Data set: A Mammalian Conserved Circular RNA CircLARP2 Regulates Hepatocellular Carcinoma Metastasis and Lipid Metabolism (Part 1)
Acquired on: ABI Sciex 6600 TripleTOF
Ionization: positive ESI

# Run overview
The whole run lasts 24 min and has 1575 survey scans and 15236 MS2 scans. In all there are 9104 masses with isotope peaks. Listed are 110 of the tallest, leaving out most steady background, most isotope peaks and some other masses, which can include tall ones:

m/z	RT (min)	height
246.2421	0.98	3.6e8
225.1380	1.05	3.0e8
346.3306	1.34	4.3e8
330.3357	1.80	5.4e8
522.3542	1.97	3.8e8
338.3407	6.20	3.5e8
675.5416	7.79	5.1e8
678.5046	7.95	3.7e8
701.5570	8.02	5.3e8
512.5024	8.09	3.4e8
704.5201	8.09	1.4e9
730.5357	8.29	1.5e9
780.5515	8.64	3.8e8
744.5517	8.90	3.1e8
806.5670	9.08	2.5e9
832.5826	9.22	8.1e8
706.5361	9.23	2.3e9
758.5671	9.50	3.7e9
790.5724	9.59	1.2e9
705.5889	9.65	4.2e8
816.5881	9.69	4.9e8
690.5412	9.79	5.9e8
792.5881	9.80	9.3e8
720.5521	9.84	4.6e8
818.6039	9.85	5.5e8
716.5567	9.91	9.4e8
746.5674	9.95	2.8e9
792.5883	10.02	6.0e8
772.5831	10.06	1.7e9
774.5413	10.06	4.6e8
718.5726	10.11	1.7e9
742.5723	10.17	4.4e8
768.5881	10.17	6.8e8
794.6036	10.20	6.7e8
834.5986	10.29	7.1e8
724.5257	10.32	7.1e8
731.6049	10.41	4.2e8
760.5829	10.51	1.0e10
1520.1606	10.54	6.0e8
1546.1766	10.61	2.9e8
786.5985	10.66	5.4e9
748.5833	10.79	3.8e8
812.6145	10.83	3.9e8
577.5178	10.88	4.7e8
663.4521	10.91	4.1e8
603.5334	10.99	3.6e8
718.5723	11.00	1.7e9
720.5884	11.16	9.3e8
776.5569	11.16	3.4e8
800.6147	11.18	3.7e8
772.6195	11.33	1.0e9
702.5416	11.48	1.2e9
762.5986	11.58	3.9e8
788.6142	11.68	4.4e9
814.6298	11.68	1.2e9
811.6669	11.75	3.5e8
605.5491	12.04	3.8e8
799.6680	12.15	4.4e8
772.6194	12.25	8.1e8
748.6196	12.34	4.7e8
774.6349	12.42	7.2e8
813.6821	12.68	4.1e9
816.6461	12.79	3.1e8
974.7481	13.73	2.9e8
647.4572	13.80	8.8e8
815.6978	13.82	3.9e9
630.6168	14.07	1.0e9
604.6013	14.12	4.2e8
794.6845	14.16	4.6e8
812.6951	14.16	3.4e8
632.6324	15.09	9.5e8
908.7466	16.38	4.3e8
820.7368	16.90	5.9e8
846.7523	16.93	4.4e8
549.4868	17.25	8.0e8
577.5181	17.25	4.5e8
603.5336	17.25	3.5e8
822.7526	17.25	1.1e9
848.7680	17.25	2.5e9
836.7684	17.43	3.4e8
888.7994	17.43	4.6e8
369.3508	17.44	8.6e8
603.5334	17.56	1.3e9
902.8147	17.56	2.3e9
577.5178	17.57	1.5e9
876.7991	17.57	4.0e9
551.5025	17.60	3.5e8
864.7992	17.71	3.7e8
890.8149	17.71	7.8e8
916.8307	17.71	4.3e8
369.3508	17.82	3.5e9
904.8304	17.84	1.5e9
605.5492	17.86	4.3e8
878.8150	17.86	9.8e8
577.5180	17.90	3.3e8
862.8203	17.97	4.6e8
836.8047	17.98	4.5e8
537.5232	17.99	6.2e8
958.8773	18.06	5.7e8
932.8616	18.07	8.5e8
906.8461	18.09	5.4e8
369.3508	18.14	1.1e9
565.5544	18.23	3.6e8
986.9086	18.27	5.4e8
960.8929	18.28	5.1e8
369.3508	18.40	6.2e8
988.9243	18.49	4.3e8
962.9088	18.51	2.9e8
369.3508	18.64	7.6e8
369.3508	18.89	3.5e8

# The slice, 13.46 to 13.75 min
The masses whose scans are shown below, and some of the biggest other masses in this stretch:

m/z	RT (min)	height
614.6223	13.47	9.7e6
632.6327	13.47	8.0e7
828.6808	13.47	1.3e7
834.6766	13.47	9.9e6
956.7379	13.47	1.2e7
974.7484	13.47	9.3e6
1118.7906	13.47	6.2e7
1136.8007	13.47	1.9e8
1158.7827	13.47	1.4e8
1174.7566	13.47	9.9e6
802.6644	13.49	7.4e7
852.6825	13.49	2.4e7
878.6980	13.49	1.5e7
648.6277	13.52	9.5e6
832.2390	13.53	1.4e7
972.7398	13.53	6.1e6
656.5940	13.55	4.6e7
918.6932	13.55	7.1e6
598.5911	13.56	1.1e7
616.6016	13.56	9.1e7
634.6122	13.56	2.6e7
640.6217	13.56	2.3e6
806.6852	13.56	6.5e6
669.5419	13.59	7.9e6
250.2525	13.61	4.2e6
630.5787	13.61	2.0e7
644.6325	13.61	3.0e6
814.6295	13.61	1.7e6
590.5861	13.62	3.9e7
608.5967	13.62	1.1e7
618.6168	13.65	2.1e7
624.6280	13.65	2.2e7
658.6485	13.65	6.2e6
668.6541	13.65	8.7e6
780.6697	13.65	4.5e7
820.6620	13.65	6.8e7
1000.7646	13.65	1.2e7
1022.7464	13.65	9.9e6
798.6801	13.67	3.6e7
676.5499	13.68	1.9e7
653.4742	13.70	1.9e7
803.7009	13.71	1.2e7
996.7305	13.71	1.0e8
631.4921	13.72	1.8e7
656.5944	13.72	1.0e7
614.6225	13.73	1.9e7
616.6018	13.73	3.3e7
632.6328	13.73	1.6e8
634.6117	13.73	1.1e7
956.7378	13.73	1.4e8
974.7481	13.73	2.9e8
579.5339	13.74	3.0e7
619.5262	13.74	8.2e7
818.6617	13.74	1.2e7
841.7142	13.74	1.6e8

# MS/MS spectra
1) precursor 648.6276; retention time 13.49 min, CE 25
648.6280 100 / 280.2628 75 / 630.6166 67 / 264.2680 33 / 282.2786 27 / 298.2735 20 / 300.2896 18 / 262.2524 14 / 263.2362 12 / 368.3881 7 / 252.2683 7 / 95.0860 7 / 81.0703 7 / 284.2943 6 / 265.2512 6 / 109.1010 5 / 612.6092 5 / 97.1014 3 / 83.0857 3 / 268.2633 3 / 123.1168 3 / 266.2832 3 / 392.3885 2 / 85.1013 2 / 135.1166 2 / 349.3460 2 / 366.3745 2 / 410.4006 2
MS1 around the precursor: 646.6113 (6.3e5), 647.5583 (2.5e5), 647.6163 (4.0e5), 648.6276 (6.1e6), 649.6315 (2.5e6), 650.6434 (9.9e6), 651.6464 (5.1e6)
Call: Cer 42:2;O2, C42H81NO3, [M+H]+; ceramide by its class-specific fragments. Only the total of carbons and double bonds is known.
Peaks:
  81.0703 C6H9+
  83.0857 C6H11+
  95.0860 C7H11+
  97.1014 C7H13+
  109.1010 C8H13+
  252.2683 C17H34N+
  262.2524 C18H32N+
  263.2362 C18H31O+
  264.2680 C18H34N+
  280.2628 C18H34NO+
  282.2786 C18H36NO+
  284.2943 C18H38NO+
  298.2735 C18H36NO2+
  300.2896 C18H38NO2+
  368.3881 C24H50NO+
  612.6092 C42H78NO+
  648.6280 C42H82NO3+ precursor

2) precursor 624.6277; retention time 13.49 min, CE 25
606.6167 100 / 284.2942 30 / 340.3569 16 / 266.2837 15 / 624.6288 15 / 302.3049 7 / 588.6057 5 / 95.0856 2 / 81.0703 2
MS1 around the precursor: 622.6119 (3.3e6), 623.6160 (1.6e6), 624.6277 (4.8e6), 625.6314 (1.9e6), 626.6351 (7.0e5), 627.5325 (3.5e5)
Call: Ion formula C40H82NO3+; adduct and structure open.

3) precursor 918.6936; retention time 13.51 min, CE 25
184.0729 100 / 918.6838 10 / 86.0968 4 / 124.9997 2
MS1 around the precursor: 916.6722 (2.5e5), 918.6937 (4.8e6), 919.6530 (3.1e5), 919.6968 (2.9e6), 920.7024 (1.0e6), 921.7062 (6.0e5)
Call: C54H97NO8P+; most likely C54H96NO8P as [M+H]+. No structure assigned. (p = 1.00).
Peaks:
  86.0968 C5H12N+
  184.0729 C5H15NO4P+

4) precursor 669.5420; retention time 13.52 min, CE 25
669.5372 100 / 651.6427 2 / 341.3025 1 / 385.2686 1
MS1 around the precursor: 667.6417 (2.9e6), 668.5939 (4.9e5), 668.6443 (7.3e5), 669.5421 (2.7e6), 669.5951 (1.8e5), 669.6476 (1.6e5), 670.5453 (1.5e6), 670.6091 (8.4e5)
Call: Likely inorganic or metal-containing ion. This scan alone may not settle the call. (p = 0.78)

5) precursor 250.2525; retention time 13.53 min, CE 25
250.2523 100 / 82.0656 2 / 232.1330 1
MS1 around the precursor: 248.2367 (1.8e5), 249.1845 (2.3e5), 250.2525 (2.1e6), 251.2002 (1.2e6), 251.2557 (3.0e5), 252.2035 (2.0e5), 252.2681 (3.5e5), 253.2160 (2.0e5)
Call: Ion formula C17H32N+; adduct and structure open. Possibly formed in the source. (p = 0.96).
Peaks:
  82.0656 C5H8N+
  250.2523 C17H32N+ precursor

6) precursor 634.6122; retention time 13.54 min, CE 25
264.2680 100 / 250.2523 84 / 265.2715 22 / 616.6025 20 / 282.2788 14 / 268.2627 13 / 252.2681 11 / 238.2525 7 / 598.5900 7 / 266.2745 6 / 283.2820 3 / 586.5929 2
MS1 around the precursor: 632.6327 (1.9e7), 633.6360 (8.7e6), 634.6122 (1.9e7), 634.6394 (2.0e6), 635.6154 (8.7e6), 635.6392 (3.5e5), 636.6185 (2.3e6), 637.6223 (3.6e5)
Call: Level 3: Cer 41:2;O2 | C41H79NO3 | [M+H]+.
Peaks:
  238.2525 C16H32N+
  250.2523 C17H32N+
  252.2681 C17H34N+
  264.2680 C18H34N+
  282.2788 C18H36NO+
  616.6025 C41H78NO2+

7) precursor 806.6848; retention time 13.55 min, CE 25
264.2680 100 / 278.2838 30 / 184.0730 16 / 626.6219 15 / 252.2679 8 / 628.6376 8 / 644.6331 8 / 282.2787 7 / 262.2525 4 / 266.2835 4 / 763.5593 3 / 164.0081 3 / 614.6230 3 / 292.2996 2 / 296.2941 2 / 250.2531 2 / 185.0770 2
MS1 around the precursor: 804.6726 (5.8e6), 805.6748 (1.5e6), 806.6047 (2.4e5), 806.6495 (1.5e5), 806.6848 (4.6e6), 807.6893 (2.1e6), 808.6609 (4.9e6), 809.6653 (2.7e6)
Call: C49H92NO7+; most likely C49H93NO8 as [M+H-H2O]+. No structure assigned. (p = 0.92).
Peaks:
  252.2679 C17H34N+
  262.2525 C18H32N+
  264.2680 C18H34N+
  278.2838 C19H36N+
  282.2787 C18H36NO+
  628.6376 C43H82NO+
  644.6331 C43H82NO2+

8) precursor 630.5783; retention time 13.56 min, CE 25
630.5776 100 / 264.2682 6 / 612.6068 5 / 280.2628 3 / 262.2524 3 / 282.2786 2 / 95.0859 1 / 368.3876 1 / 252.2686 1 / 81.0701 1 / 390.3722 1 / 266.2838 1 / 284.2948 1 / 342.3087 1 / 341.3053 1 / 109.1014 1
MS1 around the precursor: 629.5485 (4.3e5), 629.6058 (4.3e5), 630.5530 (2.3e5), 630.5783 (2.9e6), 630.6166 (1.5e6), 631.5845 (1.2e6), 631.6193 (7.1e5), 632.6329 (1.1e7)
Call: [M+Na]+ of Cer 39:1;O2, C39H77NO3. This ion alone may not settle the call. (p = 0.92).
Peaks:
  81.0701 C6H9+
  95.0859 C7H11+
  109.1014 C8H13+
  252.2686 C17H34N+
  262.2524 C18H32N+
  264.2682 C18H34N+
  266.2838 C18H36N+
  280.2628 C18H34NO+
  282.2786 C18H36NO+
  284.2948 C18H38NO+
  341.3053 C21H41O3+
  630.5776 C39H77NNaO3+ precursor

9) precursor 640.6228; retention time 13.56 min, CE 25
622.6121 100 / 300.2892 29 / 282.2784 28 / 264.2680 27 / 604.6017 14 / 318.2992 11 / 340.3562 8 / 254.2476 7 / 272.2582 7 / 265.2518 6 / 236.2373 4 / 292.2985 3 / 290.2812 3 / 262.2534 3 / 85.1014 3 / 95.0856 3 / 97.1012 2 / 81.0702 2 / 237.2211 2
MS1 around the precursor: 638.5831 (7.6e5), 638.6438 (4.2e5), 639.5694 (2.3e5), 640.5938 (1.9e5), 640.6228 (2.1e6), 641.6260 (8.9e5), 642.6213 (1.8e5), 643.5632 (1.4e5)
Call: C40H82NO4+; most likely C40H81NO4 as [M+H]+. No structure assigned. (p = 0.97). Class: Sphingolipids.
Peaks:
  254.2476 C16H32NO+
  264.2680 C18H34N+
  272.2582 C16H34NO2+
  282.2784 C18H36NO+
  300.2892 C18H38NO2+
  604.6017 C40H78NO2+
  622.6121 C40H80NO3+

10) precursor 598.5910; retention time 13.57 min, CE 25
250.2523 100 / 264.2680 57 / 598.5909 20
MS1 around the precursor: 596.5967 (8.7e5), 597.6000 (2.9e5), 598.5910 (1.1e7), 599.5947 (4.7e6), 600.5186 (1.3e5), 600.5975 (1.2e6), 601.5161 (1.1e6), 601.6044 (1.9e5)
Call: Comes out with scan 6, and the two masses fit one molecule, C41H79NO3, as [M+H]+ there and [M+H-2H2O]+ here. The ion is then C41H76NO+.
Peaks:
  250.2523 C17H32N+
  264.2680 C18H34N+
  598.5909 C41H76NO+ precursor

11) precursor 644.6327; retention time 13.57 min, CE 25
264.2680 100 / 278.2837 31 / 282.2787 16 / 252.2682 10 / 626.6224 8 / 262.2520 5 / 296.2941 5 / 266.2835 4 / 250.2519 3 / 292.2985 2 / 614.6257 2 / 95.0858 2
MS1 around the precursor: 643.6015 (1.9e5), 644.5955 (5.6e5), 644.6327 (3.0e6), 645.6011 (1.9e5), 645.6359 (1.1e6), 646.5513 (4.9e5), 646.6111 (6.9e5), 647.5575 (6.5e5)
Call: Lipid: Cer 43:2;O2 (C43H83NO3, [M+H-H2O]+).
Peaks:
  252.2682 C17H34N+
  264.2680 C18H34N+
  278.2837 C19H36N+
  282.2787 C18H36NO+
  296.2941 C19H38NO+
  626.6224 C43H80NO+

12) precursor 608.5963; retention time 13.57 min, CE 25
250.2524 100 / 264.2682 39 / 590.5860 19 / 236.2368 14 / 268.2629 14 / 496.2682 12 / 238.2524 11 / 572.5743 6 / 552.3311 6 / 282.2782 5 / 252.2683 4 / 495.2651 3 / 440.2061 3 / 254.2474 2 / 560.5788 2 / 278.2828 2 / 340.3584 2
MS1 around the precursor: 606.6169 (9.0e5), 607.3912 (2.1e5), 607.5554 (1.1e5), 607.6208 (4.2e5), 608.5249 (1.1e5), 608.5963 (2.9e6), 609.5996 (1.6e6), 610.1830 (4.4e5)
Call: Comes out with scan 8, and the two masses fit one molecule, C39H77NO3, as [M+Na]+ there and [M+H]+ here. Cer 39:1;O2, C39H77NO3, [M+H]+; ceramide by its class-specific fragments.
Peaks:
  236.2368 C16H30N+
  238.2524 C16H32N+
  250.2524 C17H32N+
  264.2682 C18H34N+
  268.2629 C17H34NO+
  590.5860 C39H76NO2+

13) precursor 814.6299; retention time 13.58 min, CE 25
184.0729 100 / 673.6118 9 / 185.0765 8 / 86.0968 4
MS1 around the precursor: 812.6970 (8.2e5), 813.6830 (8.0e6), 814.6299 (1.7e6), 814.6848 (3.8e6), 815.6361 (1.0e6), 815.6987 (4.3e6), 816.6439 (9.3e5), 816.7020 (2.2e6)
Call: Ion formula C46H89NO8P+; adduct and structure open. (p = 1.00).
Peaks:
  184.0729 C5H15NO4P+
  673.6118 C44H81O4+

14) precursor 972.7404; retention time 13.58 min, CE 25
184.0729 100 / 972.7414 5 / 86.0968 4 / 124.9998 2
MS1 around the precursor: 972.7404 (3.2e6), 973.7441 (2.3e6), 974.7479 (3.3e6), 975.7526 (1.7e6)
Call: C58H103NO8P+; most likely C58H102NO8P as [M+H]+. No structure assigned. (p = 1.00). Class: Glycerophospholipids.
Peaks:
  86.0968 C5H12N+
  184.0729 C5H15NO4P+
  972.7414 C58H103NO8P+ precursor

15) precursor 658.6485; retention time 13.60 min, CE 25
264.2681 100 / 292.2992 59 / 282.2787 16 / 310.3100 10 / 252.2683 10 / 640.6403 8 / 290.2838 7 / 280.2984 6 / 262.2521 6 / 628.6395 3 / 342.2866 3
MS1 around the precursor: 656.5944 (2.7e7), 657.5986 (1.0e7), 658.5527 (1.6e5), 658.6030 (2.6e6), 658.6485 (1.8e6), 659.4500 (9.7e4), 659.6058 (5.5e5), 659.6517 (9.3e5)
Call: C44H84NO2+; most likely C44H85NO3 as [M+H-H2O]+. No structure assigned. (p = 0.99). Class: Sphingolipids.
Peaks:
  252.2683 C17H34N+
  264.2681 C18H34N+
  282.2787 C18H36NO+
  290.2838 C20H36N+
  292.2992 C20H38N+
  310.3100 C20H40NO+
  640.6403 C44H82NO+

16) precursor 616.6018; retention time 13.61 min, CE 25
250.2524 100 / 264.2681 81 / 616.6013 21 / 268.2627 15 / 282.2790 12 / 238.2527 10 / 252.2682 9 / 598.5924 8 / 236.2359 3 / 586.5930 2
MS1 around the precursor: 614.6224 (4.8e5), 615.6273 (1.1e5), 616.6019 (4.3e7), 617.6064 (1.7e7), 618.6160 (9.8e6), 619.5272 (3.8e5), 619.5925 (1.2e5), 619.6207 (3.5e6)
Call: Elutes with scan 6, and the two masses fit one molecule, C41H79NO3, as [M+H]+ there and [M+H-H2O]+ here. Lipid: Cer 41:2;O2 (C41H79NO3, [M+H-H2O]+). Sum composition; the individual chains are not resolved.
Peaks:
  238.2527 C16H32N+
  250.2524 C17H32N+
  252.2682 C17H34N+
  264.2681 C18H34N+
  282.2790 C18H36NO+
  598.5924 C41H76NO+
  616.6013 C41H78NO2+ precursor

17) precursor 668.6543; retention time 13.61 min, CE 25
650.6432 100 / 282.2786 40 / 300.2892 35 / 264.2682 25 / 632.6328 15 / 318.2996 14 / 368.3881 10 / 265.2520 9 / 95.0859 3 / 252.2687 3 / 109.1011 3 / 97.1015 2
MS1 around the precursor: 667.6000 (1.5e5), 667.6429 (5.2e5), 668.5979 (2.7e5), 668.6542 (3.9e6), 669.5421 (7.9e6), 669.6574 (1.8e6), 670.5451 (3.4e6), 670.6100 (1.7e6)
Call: C42H86NO4+; most likely C42H85NO4 as [M+H]+. No structure assigned. (p = 1.00).
Peaks:
  264.2682 C18H34N+
  265.2520 C18H33O+
  282.2786 C18H36NO+
  300.2892 C18H38NO2+
  318.2996 C18H40NO3+
  368.3881 C24H50NO+
  632.6328 C42H82NO2+
  650.6432 C42H84NO3+

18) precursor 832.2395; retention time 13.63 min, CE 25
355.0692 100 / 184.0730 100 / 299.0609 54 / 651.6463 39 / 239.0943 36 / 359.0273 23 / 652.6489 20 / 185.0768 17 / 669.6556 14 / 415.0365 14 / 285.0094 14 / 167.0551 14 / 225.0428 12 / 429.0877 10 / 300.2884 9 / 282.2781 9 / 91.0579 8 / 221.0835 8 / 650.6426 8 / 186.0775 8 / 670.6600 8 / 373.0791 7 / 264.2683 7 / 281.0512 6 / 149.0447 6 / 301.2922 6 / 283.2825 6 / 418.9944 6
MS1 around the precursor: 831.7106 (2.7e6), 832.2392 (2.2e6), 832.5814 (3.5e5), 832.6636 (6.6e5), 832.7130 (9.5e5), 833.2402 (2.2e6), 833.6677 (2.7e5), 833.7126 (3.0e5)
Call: Likely siloxane background ion. (p = 0.95)

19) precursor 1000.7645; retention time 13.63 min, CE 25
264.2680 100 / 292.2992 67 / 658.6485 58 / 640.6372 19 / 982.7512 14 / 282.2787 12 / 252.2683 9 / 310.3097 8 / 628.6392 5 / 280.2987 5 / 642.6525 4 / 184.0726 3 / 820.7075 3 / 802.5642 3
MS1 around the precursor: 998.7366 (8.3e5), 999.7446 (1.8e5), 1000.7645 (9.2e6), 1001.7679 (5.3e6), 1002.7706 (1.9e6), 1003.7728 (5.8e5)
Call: C56H106NO13+; most likely C56H105NO13 as [M+H]+. No structure assigned. (p = 0.99).
Peaks:
  252.2683 C17H34N+
  264.2680 C18H34N+
  282.2787 C18H36NO+
  292.2992 C20H38N+
  628.6392 C43H82NO+
  658.6485 C44H84NO2+

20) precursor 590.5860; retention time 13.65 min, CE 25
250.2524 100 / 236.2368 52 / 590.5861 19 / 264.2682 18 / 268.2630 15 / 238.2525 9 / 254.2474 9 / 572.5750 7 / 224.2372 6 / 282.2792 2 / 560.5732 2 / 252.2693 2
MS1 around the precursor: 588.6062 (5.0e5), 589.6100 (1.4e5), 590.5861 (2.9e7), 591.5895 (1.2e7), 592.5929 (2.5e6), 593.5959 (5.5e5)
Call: Ion formula C39H76NO2+; adduct and structure open. (p = 0.99).
Peaks:
  224.2372 C15H30N+
  236.2368 C16H30N+
  238.2525 C16H32N+
  250.2524 C17H32N+
  254.2474 C16H32NO+
  264.2682 C18H34N+
  268.2630 C17H34NO+
  590.5861 C39H76NO2+ precursor

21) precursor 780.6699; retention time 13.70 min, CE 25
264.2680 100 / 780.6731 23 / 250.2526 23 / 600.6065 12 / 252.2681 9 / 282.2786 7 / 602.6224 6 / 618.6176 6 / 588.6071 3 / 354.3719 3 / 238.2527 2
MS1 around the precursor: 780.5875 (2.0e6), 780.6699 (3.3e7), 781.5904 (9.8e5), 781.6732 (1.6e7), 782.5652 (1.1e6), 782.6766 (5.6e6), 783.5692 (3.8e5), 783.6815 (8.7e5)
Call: C47H90NO7+; most likely C47H91NO8 as [M+H-H2O]+. No structure assigned. (p = 0.99).
Peaks:
  250.2526 C17H32N+
  252.2681 C17H34N+
  264.2680 C18H34N+
  282.2786 C18H36NO+
  600.6065 C41H78NO+
  602.6224 C41H80NO+
  618.6176 C41H80NO2+
  780.6731 C47H90NO7+ precursor

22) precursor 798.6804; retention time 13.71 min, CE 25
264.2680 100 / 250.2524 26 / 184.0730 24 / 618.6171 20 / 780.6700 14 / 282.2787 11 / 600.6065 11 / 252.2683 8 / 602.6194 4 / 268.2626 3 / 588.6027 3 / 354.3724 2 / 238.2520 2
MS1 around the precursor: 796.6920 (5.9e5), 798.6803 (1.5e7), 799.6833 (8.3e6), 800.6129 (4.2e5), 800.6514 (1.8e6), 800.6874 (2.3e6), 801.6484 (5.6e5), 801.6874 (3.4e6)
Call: Comes out with scan 21, and the two masses fit one molecule, C47H91NO8, as [M+H-H2O]+ there and [M+H]+ here. HexCer 18:1;O2/23:0, C47H91NO8, [M+H]+; hexosylceramide by its class-specific fragments.
Peaks:
  250.2524 C17H32N+
  252.2683 C17H34N+
  264.2680 C18H34N+
  282.2787 C18H36NO+
  600.6065 C41H78NO+
  618.6171 C41H80NO2+
  780.6700 C47H90NO7+

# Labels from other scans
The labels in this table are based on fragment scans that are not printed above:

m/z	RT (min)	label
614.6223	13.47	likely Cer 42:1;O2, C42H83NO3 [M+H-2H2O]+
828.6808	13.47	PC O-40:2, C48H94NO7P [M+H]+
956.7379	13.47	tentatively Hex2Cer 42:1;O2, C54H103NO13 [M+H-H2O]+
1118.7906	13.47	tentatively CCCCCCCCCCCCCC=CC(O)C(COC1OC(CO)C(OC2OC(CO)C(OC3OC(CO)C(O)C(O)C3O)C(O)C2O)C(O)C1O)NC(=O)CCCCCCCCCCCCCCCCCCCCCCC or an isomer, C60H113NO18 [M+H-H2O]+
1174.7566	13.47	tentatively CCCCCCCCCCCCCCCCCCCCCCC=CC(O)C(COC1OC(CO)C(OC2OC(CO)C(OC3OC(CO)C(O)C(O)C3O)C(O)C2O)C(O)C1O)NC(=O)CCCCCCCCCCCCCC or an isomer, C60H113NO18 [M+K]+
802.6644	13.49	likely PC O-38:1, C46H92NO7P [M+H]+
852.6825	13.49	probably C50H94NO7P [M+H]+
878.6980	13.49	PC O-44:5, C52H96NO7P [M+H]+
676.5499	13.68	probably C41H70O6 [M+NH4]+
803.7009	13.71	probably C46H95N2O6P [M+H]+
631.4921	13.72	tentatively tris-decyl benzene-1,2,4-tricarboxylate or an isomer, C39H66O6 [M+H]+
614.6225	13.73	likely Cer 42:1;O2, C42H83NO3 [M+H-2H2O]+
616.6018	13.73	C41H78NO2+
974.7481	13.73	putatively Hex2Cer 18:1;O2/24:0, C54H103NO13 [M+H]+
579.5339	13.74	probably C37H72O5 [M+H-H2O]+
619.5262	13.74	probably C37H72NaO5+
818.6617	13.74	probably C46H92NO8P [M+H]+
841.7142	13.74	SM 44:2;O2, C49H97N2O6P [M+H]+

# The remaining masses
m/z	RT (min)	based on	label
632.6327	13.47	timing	probably [M+H-H2O]+ of the molecule that gives 614.6223 (likely Cer 42:1;O2)
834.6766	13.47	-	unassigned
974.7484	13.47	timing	probably [M+H]+ of the molecule that gives 956.7379 (tentatively Hex2Cer 42:1;O2)
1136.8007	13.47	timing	probably [M+H]+ of the molecule that gives 1174.7566 (C60H113NO18)
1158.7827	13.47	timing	probably [M+Na]+ of the molecule that gives 1174.7566 (C60H113NO18)
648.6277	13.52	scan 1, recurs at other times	Cer 42:2;O2, C42H81NO3 [M+H]+ (perhaps background, or a peak's tail)
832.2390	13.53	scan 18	probably a siloxane background ion
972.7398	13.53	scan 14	probably C58H102NO8P [M+H]+
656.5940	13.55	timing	probably [M+Na]+ of the molecule that gives 634.6122 (Cer 41:2;O2)
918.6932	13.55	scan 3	probably C54H96NO8P [M+H]+
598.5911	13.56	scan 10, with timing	probably [M+H-2H2O]+ of the molecule that gives 634.6122 (Cer 41:2;O2)
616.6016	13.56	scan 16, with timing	probably [M+H-H2O]+ of the molecule that gives 634.6122 (Cer 41:2;O2)
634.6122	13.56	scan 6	Cer 41:2;O2, C41H79NO3 [M+H]+
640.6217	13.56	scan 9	probably C40H81NO4 [M+H]+
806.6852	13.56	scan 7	probably C49H93NO8 [M+H-H2O]+
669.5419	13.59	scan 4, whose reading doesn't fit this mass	unassigned
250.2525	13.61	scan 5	C17H32N+
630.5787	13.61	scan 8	likely Cer 39:1;O2, C39H77NO3 [M+Na]+
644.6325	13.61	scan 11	Cer 43:2;O2, C43H83NO3 [M+H-H2O]+
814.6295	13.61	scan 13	C46H89NO8P+
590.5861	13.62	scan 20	C39H76NO2+
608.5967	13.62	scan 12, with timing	probably [M+H]+ of the molecule that gives 630.5787 (likely Cer 39:1;O2)
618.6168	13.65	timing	probably an in-source fragment of the molecule that gives 798.6801 (HexCer 18:1;O2/23:0)
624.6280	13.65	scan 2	probably C40H82NO3+
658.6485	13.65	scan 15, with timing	C44H84NO2+, probably an in-source fragment of the molecule that gives 1000.7646 (C56H105NO13)
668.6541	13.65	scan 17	probably C42H85NO4 [M+H]+
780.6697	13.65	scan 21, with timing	probably [M+H-H2O]+ of the molecule that gives 798.6801 (HexCer 18:1;O2/23:0)
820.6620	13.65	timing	probably [M+Na]+ of the molecule that gives 798.6801 (HexCer 18:1;O2/23:0)
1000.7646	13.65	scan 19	probably C56H105NO13 [M+H]+
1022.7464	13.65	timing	probably [M+Na]+ of the molecule that gives 1000.7646 (C56H105NO13)
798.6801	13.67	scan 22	HexCer 18:1;O2/23:0, C47H91NO8 [M+H]+
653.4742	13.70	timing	probably [M+Na]+ of the molecule that gives 631.4921 (tentatively tris-decyl benzene-1,2,4-tricarboxylate or an isomer)
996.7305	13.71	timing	probably [M+Na]+ of the molecule that gives 974.7481 (putatively Hex2Cer 18:1;O2/24:0)
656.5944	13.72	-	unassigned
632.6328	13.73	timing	probably [M+H-H2O]+ of the molecule that gives 614.6225 (likely Cer 42:1;O2)
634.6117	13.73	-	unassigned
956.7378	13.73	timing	probably [M+H-H2O]+ of the molecule that gives 974.7481 (putatively Hex2Cer 18:1;O2/24:0)

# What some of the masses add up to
- At 13.47 min, 2 masses probably come from one molecule, likely Cer 42:1;O2 (C42H83NO3): 614.6223 [M+H-2H2O]+ and 632.6327 [M+H-H2O]+.
- At 13.47 min, 3 masses probably come from one molecule, tentatively CCCCCCCCCCCCCCCCCCCCCCC=CC(O)C(COC1OC(CO)C(OC2OC(CO)C(OC3OC(CO)C(O)C(O)C3O)C(O)C2O)C(O)C1O)NC(=O)CCCCCCCCCCCCCC or an isomer (C60H113NO18): 1174.7566 [M+K]+, 1136.8007 [M+H]+ and 1158.7827 [M+Na]+.
- At 13.47 min, 2 masses probably come from one molecule, tentatively Hex2Cer 42:1;O2 (C54H103NO13): 956.7379 [M+H-H2O]+ and 974.7484 [M+H]+.
- At 13.56 min, 4 masses probably come from one molecule, Cer 41:2;O2 (C41H79NO3): 634.6122 [M+H]+, 656.5940 [M+Na]+, 616.6016 [M+H-H2O]+ and 598.5911 [M+H-2H2O]+.
- At 13.61 min, 2 masses probably come from one molecule, likely Cer 39:1;O2 (C39H77NO3): 630.5787 [M+Na]+ and 608.5967 [M+H]+.
- At 13.65 min, 3 masses probably come from one molecule, C56H105NO13: 1000.7646 [M+H]+, 1022.7464 [M+Na]+ and 658.6485 fragment.
- At 13.67 min, 4 masses probably come from one molecule, HexCer 18:1;O2/23:0 (C47H91NO8): 798.6801 [M+H]+, 820.6620 [M+Na]+, 780.6697 [M+H-H2O]+ and 618.6168 fragment.
- At 13.72 min, 2 masses probably come from one molecule, tentatively tris-decyl benzene-1,2,4-tricarboxylate or an isomer (C39H66O6): 631.4921 [M+H]+ and 653.4742 [M+Na]+.
- At 13.73 min, 3 masses probably come from one molecule, putatively Hex2Cer 18:1;O2/24:0 (C54H103NO13): 974.7481 [M+H]+, 996.7305 [M+Na]+ and 956.7378 [M+H-H2O]+.
- At 13.73 min, 2 masses probably come from one molecule, likely Cer 42:1;O2 (C42H83NO3): 614.6225 [M+H-2H2O]+ and 632.6328 [M+H-H2O]+.